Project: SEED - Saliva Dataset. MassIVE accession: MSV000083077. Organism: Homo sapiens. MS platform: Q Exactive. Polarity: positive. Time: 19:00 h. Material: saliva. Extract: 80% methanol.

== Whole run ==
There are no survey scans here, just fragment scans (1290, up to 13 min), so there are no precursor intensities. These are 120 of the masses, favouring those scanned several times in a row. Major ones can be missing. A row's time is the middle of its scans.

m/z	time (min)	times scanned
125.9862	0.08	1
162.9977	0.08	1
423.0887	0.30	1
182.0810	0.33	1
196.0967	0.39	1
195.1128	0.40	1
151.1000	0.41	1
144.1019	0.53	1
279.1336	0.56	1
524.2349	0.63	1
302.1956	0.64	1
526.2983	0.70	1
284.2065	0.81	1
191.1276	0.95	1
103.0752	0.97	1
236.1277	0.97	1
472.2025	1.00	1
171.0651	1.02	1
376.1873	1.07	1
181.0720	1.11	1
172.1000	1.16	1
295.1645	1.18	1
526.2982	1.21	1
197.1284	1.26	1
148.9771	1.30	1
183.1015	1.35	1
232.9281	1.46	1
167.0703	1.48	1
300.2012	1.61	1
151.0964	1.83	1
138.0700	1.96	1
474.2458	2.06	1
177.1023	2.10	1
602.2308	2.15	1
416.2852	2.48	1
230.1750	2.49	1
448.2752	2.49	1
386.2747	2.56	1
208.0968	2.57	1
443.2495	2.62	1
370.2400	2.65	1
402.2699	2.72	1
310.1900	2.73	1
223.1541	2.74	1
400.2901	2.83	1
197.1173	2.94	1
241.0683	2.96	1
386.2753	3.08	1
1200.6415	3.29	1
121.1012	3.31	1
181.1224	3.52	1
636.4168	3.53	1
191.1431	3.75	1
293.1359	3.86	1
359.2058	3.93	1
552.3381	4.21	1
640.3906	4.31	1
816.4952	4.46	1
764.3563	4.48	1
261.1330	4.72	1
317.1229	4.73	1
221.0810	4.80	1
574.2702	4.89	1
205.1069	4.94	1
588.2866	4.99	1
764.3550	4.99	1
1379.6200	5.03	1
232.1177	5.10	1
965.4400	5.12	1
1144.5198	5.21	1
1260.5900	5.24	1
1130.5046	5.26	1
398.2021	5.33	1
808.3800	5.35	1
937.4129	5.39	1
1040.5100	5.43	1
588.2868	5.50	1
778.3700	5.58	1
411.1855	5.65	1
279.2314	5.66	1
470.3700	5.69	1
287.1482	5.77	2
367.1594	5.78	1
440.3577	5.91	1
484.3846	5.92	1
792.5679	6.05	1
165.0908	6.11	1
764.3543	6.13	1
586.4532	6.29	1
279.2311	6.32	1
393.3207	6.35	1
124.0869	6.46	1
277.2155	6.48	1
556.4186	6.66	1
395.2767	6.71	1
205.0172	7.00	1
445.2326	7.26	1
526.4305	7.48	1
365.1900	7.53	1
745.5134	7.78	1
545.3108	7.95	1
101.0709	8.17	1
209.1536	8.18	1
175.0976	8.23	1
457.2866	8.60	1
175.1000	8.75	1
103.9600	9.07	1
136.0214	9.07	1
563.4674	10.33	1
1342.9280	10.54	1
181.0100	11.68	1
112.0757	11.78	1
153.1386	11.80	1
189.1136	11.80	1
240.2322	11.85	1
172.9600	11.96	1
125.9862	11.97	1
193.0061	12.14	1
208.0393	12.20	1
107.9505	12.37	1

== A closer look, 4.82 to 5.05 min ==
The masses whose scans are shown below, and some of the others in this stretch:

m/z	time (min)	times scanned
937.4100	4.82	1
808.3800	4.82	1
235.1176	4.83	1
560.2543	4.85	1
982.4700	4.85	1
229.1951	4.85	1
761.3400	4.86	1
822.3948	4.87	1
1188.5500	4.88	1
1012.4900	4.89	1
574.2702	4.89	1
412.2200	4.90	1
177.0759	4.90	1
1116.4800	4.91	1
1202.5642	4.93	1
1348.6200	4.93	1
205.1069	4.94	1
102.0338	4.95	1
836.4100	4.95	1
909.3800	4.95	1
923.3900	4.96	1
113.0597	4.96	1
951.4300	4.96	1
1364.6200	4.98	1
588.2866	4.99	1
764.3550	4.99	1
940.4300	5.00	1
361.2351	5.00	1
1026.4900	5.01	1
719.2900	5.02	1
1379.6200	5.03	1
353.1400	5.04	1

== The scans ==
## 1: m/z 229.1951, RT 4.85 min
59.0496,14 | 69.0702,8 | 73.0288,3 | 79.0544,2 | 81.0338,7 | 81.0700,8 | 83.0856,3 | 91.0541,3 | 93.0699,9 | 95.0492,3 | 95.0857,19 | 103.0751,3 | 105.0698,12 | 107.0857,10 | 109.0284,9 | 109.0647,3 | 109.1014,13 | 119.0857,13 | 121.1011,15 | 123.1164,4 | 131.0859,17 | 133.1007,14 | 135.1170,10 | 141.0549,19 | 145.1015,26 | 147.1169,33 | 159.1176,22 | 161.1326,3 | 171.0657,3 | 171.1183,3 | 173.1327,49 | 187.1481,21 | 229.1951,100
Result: Composition C17H25+; not identified further.

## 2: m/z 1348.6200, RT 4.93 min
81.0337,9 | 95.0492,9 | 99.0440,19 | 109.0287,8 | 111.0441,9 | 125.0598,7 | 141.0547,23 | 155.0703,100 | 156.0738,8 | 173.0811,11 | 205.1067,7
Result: Fragments with one fitting formula: 155.0703 C8H11O3+, 141.0547 C7H9O3+, 111.0441 C6H7O2+, 99.0440 C5H7O2+, 81.0337 C5H5O+.

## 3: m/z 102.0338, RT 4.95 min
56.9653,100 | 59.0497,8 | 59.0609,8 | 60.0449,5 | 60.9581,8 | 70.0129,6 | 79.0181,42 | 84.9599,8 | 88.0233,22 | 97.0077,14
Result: Not annotated.

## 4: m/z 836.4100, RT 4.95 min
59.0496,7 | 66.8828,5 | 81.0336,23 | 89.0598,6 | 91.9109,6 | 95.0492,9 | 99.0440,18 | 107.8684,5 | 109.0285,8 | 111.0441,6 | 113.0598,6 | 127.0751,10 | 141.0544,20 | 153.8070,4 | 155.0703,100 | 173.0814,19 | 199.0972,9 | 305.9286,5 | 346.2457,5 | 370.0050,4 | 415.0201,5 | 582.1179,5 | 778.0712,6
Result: Fragments with one fitting formula: 155.0703 C8H11O3+, 109.0285 C6H5O2+, 99.0440 C5H7O2+, 95.0492 C6H7O+, 81.0336 C5H5O+.

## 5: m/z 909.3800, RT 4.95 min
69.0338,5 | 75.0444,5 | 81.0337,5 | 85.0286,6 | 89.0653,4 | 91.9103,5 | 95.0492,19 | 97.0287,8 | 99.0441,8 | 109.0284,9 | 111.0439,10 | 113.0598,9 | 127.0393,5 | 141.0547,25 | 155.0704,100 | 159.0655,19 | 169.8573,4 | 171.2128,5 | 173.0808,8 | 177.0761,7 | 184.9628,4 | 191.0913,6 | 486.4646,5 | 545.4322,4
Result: Fragments with one fitting formula: 159.0655 C7H11O4+, 155.0704 C8H11O3+, 141.0547 C7H9O3+, 111.0439 C6H7O2+, 95.0492 C6H7O+.

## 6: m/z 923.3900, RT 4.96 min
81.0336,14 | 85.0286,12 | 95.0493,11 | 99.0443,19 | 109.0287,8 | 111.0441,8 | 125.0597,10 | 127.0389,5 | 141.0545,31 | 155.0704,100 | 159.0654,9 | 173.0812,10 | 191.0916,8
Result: Fragments with one fitting formula: 155.0704 C8H11O3+, 141.0545 C7H9O3+, 99.0443 C5H7O2+, 85.0286 C4H5O2+, 81.0336 C5H5O+.

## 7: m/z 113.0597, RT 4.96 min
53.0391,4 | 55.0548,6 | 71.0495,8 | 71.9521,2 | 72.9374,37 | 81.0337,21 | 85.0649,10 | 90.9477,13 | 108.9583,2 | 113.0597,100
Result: Precursor loses CO to 85.0649, CH4O to 81.0337, C2H2O to 71.0495, C2H4O2 to 53.0391. C6H9O2+; most likely C6H8O2 as [M+H]+. No structure assigned.

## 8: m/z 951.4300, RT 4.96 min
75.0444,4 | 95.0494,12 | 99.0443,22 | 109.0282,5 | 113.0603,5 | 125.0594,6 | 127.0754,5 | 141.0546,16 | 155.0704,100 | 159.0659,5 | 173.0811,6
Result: Fragments with one fitting formula: 155.0704 C8H11O3+, 141.0546 C7H9O3+, 99.0443 C5H7O2+, 95.0494 C6H7O+.

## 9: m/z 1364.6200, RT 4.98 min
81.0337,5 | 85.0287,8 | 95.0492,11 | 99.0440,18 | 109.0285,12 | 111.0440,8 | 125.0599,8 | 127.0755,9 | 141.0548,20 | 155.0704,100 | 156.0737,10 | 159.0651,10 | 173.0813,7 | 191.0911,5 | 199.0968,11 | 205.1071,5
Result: Fragments with one fitting formula: 155.0704 C8H11O3+, 141.0548 C7H9O3+, 109.0285 C6H5O2+, 99.0440 C5H7O2+, 95.0492 C6H7O+.

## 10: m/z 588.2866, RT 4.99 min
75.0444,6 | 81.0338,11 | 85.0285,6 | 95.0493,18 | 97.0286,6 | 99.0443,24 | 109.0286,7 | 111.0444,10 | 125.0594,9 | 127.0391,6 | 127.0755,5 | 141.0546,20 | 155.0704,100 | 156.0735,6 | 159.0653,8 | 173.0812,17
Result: Best ion formula, uncertain: C24H46NO15+.

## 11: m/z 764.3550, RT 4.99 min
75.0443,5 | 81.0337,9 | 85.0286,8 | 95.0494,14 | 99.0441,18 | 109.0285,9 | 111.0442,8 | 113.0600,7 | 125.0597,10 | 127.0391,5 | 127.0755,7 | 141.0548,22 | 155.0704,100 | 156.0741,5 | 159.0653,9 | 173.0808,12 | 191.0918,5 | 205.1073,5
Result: C31H58NO20+; most likely C31H54O20 as [M+NH4]+. No structure assigned.

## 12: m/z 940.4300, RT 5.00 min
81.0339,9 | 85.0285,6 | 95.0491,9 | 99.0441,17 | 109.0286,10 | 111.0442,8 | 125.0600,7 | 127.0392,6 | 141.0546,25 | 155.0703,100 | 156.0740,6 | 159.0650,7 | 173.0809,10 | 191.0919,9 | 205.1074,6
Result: Fragments with one fitting formula: 155.0703 C8H11O3+, 141.0546 C7H9O3+, 109.0286 C6H5O2+, 99.0441 C5H7O2+, 95.0491 C6H7O+.

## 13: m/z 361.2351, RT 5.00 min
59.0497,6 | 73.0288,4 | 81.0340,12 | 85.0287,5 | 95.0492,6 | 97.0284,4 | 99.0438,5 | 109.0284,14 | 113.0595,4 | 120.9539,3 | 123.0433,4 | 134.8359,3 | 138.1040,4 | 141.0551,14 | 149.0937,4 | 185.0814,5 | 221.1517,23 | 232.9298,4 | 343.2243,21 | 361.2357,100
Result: Precursor loses H2O to 343.2243. Fragment formulas: 343.2243 C20H32NaO3+, 221.1517 C12H22NaO2+, 109.0284 C6H5O2+. Best ion formula, uncertain: C20H34NaO4+.

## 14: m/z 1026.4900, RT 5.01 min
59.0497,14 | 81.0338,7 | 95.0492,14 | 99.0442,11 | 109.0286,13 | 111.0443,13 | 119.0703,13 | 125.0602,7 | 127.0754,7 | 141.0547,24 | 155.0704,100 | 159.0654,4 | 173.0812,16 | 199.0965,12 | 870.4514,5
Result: Fragments with one fitting formula: 155.0704 C8H11O3+, 141.0547 C7H9O3+, 109.0286 C6H5O2+, 95.0492 C6H7O+, 59.0497 C3H7O+.

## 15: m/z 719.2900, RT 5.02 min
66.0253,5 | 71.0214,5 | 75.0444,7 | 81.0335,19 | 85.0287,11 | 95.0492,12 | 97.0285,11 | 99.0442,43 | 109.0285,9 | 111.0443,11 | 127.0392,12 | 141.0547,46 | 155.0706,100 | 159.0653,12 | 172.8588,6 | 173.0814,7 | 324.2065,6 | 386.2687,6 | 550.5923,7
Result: Ranked ion formulas (unconfirmed): C36H47O15+, score 0.76. The first would be C36H46O15 as [M+H]+. If C36H47O15+: assigned ions: 155.0706 C8H11O3+, 141.0547 C7H9O3+, 99.0442 C5H7O2+.

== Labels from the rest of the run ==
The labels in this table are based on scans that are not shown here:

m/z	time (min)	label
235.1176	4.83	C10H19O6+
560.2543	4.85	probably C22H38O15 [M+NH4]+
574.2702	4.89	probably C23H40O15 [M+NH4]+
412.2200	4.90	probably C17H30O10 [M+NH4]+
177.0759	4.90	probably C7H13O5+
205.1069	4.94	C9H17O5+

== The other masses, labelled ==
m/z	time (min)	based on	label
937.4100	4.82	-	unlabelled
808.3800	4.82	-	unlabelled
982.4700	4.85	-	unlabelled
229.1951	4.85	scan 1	C17H25+
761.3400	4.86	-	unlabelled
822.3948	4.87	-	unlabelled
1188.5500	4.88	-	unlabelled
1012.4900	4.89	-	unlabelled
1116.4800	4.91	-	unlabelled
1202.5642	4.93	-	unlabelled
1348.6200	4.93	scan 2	unlabelled
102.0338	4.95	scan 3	unlabelled
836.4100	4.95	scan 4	unlabelled
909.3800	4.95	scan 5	unlabelled
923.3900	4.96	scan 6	unlabelled
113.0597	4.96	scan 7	probably C6H8O2 [M+H]+
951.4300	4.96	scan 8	unlabelled
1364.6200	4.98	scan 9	unlabelled
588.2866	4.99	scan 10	tentatively C24H46NO15+
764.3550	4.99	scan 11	probably C31H54O20 [M+NH4]+
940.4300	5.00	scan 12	unlabelled
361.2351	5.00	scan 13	tentatively C20H34NaO4+
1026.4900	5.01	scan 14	unlabelled
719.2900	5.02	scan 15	unlabelled
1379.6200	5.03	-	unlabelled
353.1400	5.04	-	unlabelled